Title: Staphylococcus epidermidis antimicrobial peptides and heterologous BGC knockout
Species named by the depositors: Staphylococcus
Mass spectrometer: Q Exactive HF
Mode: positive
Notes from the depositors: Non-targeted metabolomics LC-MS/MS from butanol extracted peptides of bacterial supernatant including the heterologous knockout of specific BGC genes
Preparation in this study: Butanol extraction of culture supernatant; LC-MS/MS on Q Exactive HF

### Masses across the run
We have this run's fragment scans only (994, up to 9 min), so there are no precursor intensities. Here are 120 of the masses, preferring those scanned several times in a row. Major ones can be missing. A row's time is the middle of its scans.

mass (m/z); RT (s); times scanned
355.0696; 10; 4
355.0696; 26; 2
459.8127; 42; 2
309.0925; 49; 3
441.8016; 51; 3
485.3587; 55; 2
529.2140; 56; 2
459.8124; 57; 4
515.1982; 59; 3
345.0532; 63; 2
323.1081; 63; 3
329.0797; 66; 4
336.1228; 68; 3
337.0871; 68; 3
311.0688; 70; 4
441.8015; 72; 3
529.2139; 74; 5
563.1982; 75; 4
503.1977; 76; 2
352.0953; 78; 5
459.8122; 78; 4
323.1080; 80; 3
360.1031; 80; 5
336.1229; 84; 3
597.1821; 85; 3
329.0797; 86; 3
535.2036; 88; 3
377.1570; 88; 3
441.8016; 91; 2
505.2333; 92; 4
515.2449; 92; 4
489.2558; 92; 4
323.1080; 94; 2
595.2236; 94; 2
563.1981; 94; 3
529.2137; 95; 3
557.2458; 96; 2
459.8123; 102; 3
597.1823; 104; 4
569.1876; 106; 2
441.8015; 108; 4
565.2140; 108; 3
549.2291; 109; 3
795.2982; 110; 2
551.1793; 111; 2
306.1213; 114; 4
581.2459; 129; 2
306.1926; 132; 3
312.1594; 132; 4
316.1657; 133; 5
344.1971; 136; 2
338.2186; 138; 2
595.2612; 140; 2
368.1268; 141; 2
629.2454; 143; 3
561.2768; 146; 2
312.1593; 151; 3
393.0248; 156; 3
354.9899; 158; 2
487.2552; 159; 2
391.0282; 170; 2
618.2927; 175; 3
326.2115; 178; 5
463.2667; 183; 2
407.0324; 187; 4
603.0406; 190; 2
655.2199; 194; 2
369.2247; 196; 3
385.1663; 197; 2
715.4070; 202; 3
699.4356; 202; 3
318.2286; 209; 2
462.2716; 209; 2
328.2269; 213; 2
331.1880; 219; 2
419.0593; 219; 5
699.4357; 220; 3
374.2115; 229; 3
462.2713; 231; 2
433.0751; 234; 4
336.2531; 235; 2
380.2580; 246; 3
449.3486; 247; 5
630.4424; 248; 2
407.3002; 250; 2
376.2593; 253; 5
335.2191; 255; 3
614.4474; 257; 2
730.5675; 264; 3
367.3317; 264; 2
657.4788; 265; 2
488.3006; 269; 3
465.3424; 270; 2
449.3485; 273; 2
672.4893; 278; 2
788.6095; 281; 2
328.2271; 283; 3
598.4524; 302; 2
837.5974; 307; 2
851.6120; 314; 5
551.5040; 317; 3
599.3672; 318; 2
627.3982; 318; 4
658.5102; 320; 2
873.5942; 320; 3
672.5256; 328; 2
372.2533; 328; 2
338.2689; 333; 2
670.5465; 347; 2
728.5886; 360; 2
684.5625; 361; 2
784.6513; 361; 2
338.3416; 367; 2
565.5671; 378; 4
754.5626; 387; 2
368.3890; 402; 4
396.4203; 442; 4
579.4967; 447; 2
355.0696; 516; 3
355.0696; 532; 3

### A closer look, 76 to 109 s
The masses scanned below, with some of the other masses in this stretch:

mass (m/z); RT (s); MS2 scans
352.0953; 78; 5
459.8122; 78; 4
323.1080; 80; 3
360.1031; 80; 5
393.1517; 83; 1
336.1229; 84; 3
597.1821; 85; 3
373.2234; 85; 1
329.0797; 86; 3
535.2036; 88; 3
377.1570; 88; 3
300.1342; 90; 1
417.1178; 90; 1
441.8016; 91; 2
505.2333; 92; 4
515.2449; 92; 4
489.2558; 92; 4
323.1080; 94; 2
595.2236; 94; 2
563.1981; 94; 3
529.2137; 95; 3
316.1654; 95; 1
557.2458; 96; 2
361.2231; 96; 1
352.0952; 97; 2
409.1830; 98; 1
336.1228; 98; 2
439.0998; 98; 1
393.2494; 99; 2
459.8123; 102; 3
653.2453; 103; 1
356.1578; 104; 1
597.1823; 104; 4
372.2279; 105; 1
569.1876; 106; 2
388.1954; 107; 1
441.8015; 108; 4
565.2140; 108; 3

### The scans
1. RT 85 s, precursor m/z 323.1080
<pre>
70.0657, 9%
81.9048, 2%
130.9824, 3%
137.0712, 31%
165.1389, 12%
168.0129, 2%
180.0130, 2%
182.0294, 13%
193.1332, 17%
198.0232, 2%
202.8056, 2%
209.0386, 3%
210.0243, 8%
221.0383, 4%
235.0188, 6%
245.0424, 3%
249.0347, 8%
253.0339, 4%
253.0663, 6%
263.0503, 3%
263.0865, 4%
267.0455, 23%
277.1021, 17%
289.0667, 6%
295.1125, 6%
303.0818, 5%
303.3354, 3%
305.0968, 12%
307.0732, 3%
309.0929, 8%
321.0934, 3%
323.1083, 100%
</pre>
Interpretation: Mass differences fit CH2O2 to 277.1021, C4H8 to 267.0455, C2H4O2 to 263.0865. Low-mass fragments fit 165.1389 C10H17N2+, 137.0712 C7H9N2O+, 70.0657 C4H8N+. Possible markers: 70.0657 (proline immonium). Formula: undetermined. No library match.

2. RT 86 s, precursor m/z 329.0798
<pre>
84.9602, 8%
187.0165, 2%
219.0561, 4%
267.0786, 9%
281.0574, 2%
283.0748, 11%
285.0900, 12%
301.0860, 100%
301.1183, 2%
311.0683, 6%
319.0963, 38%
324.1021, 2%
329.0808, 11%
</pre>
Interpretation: Mass differences fit CO to 301.0860, CO2 to 285.0900, CH2O2 to 283.0748. Formula: undetermined. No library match.

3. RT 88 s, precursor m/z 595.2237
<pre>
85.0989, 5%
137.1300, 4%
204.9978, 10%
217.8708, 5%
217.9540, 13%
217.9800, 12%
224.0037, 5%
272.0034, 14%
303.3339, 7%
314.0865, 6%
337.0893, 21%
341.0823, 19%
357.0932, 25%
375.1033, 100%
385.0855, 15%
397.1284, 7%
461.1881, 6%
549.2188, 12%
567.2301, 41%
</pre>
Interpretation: Mass differences fit CO to 567.2301, CH2O2 to 549.2188. Formula: undetermined. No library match.

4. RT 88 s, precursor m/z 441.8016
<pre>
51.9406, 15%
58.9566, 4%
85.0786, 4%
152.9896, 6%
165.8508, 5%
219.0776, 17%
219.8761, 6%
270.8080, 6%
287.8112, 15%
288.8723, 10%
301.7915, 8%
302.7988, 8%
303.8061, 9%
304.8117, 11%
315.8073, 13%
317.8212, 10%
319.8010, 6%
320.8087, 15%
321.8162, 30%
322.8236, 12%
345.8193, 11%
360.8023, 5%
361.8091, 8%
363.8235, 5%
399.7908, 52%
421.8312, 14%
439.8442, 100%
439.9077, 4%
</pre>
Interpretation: Reads as inorganic or metal-containing ion.

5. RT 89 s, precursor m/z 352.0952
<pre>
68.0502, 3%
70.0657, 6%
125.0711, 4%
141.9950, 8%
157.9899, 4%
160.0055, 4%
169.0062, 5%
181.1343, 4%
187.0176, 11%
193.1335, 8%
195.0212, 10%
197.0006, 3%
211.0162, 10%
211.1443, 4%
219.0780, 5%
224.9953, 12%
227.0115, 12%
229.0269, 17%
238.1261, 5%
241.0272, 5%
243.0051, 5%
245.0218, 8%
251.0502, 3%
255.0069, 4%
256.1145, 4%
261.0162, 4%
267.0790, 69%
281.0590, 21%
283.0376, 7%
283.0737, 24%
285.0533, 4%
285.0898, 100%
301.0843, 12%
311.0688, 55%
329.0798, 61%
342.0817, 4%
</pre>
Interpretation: Likely iron adduct ion: FeC14H22N3O4+.

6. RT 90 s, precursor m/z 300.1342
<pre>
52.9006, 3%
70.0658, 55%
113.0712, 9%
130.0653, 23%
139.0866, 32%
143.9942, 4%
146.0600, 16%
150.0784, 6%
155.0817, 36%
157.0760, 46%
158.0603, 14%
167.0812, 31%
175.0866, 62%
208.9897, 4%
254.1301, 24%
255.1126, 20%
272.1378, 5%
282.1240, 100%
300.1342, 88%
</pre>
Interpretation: Tentatively O=C1C2CC3(O)c4ccccc4NC3N2C(=O)C2CCCN12 or a related isomer (C16H17N3O3, [M+H]+). Likely class: Indoles and derivatives.
Peaks:
- 300.1342: C16H18N3O3+ precursor
- 282.1240: C16H16N3O2+ loss of H2O
- 255.1126: C15H15N2O2+ loss of CH3NO
- 254.1301: C15H16N3O+ loss of CH2O2
- 175.0866: C10H11N2O+
- 167.0812: C8H11N2O2+
- 158.0603: C10H8NO+
- 157.0760: C10H9N2+
- 155.0817: C7H11N2O2+
- 146.0600: C9H8NO+
- 139.0866: C7H11N2O+
- 130.0653: C9H8N+
- 113.0712: C5H9N2O+
- 70.0658: C4H8N+

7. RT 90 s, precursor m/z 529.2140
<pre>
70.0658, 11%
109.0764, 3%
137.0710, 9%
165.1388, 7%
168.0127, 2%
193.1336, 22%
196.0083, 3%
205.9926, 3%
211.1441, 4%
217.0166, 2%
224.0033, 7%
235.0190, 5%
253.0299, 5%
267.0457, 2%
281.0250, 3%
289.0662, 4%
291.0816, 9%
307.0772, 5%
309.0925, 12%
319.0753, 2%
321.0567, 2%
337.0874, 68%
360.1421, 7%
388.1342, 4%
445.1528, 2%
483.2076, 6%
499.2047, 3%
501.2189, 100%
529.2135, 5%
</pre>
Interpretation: Low-mass fragments fit 165.1388 C10H17N2+, 137.0710 C7H9N2O+, 70.0658 C4H8N+. Formula: undetermined. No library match.

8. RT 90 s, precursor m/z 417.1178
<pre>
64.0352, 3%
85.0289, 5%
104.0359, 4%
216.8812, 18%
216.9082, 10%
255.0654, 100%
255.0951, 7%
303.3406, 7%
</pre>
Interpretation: Tentatively Daidzin, O=c1c(-c2ccc(O)cc2)coc2cc(OC3OC(CO)C(O)C(O)C3O)ccc12 or a related isomer (C21H20O9, [M+H]+).
Candidates for C21H20O9 [M+H]+, with the chance of each:
- Daidzin, O=c1c(-c2ccc(O)cc2)coc2cc(OC3OC(CO)C(O)C(O)C3O)ccc12, p=0.45
- something else, p=0.55
Peaks:
- 255.0654: C15H11O4+
- 85.0289: C4H5O2+

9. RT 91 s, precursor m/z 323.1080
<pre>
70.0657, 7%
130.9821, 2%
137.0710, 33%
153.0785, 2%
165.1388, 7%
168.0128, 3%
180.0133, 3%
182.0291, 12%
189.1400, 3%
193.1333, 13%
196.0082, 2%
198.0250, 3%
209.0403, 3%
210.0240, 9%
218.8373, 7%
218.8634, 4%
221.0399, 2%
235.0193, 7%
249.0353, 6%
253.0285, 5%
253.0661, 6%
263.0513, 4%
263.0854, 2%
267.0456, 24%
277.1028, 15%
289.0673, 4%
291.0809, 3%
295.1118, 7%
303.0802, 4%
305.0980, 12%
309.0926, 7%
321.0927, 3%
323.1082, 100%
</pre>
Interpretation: Mass differences fit H2O to 305.0980, CH2O2 to 277.1028, C4H8 to 267.0456. Low-mass fragments fit 165.1388 C10H17N2+, 137.0710 C7H9N2O+, 70.0657 C4H8N+. Possible markers: 70.0657 (proline immonium). Formula: undetermined. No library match.

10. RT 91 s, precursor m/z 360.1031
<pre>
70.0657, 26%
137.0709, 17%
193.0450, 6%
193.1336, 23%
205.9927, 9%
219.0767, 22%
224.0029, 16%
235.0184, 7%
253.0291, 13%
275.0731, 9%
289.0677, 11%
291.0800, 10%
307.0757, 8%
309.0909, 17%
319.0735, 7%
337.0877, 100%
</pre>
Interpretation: Low-mass fragments fit 137.0709 C7H9N2O+, 70.0657 C4H8N+. Possible markers: 70.0657 (proline immonium). Formula: undetermined. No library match.

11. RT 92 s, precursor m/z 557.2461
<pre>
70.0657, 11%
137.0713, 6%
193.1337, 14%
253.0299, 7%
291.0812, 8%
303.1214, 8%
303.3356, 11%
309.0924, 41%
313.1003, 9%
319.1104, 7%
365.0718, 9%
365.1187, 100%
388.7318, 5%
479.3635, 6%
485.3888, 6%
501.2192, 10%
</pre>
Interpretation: Low-mass fragments fit 137.0713 C7H9N2O+, 70.0657 C4H8N+. Formula: undetermined. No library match.

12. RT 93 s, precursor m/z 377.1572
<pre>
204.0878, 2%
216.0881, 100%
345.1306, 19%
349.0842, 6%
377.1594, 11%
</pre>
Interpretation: Likely COC(=O)NC(CCc1c(C)nc2n(C)c3nc[nH]c3c(=O)n12)C(=O)OC (C16H20N6O5, [M+H]+).
Candidates for C16H20N6O5 [M+H]+, with the chance of each:
- COC(=O)NC(CCc1c(C)nc2n(C)c3nc[nH]c3c(=O)n12)C(=O)OC, p=0.74
- something else, p=0.26
Peaks:
- 377.1594: C16H21N6O5+ precursor
- 345.1306: C15H17N6O4+ loss of CH4O

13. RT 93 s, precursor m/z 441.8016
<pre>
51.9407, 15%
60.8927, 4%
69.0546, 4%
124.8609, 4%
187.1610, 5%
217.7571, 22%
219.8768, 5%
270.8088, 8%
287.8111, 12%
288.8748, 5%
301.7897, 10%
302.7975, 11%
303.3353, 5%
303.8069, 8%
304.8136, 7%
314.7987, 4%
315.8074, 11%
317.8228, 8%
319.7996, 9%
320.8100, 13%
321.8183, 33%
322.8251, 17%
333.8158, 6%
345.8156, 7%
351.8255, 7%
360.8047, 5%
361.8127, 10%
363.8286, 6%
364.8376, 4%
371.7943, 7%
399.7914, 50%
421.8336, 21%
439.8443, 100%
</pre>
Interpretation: Reads as inorganic or metal-containing ion.

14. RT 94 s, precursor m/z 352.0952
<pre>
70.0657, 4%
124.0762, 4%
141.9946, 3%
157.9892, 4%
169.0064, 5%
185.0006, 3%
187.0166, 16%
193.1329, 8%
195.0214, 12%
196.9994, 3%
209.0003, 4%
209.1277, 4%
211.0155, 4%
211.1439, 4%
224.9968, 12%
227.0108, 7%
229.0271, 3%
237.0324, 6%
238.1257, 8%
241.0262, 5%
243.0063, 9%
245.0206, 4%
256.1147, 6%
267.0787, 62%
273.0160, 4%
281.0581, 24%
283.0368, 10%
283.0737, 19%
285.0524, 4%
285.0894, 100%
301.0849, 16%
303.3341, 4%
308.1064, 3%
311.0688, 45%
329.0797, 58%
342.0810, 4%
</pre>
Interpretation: Likely iron adduct ion: FeC14H22N3O4+.

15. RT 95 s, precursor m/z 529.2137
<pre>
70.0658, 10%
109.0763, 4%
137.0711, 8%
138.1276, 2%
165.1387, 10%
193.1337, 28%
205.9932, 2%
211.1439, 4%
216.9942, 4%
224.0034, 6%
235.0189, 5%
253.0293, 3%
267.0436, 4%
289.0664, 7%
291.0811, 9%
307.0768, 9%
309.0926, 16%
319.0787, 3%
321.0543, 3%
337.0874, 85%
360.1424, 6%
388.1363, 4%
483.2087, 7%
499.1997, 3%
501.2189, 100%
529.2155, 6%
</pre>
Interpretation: Low-mass fragments fit 165.1387 C10H17N2+, 137.0711 C7H9N2O+, 70.0658 C4H8N+. Formula: undetermined. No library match.

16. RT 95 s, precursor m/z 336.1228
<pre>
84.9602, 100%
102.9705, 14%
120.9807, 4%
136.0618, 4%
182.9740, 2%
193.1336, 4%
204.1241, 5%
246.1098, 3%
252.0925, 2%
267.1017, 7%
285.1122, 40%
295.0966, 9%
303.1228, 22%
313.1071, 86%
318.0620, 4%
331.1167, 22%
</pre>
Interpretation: Likely calcium adduct ion: CaC14H22N3O4+.

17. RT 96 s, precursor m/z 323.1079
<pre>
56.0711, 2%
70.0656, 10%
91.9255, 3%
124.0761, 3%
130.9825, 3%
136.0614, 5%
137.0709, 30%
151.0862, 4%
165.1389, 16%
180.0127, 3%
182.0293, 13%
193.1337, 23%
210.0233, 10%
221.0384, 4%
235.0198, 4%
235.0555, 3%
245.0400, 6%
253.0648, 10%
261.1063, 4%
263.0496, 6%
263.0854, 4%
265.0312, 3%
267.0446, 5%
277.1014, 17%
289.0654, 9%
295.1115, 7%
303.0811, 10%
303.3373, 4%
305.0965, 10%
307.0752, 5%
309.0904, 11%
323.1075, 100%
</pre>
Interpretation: Low-mass fragments fit 165.1389 C10H17N2+, 137.0709 C7H9N2O+, 124.0761 C7H10NO+, 70.0656 C4H8N+. Possible markers: 70.0656 (proline immonium). Formula: undetermined. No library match.

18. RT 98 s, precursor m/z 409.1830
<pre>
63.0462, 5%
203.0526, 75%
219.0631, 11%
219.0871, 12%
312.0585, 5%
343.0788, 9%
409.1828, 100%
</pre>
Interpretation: Best ion formula, uncertain: C19H30NaO8+.
Candidates for C19H30O8 [M+Na]+, with the chance of each:
- Citroside A, CC(=O)C=C=C1C(C)(C)CC(O)CC1(C)OC1OC(CO)C(O)C(O)C1O, p=0.22
- something else, p=0.78
Peaks:
- 409.1828: C19H30NaO8+ precursor
- 219.0871: C9H15O6+
- 219.0631: C10H12NaO4+
- 203.0526: C6H12NaO6+

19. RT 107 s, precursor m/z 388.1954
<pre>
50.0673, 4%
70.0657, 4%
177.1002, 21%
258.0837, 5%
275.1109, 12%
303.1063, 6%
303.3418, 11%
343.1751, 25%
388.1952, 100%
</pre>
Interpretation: Mass differences fit CH3NO to 343.1751. Low-mass fragments fit 70.0657 C4H8N+. Possible markers: 70.0657 (proline immonium). Formula: undetermined. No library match.

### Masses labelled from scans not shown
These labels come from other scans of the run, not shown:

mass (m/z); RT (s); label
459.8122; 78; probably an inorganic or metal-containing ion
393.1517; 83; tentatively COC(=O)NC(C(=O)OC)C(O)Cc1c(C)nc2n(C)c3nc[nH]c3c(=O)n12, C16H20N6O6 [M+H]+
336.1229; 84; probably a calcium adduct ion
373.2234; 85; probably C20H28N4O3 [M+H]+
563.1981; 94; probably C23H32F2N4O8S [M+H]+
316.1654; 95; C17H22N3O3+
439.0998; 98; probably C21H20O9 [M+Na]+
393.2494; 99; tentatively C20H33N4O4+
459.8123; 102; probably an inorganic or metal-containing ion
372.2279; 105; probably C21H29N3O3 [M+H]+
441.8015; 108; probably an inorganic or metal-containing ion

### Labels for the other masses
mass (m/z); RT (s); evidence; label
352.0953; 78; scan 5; probably an iron adduct ion
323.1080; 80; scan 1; unlabelled
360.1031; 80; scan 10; unlabelled
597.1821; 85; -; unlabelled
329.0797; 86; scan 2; unlabelled
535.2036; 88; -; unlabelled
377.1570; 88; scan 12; likely COC(=O)NC(CCc1c(C)nc2n(C)c3nc[nH]c3c(=O)n12)C(=O)OC, C16H20N6O5 [M+H]+
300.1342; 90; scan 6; tentatively O=C1C2CC3(O)c4ccccc4NC3N2C(=O)C2CCCN12 or an isomer, C16H17N3O3 [M+H]+
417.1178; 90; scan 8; tentatively Daidzin or an isomer, C21H20O9 [M+H]+
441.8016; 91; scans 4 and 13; probably an inorganic or metal-containing ion
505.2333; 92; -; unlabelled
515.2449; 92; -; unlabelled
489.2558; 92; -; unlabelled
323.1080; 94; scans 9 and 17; unlabelled
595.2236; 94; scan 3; unlabelled
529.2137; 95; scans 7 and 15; unlabelled
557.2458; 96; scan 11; unlabelled
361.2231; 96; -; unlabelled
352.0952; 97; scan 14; probably an iron adduct ion
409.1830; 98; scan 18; tentatively C19H30NaO8+
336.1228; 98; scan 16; probably a calcium adduct ion
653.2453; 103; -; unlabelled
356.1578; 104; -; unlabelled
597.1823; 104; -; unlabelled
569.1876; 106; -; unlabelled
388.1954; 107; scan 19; unlabelled
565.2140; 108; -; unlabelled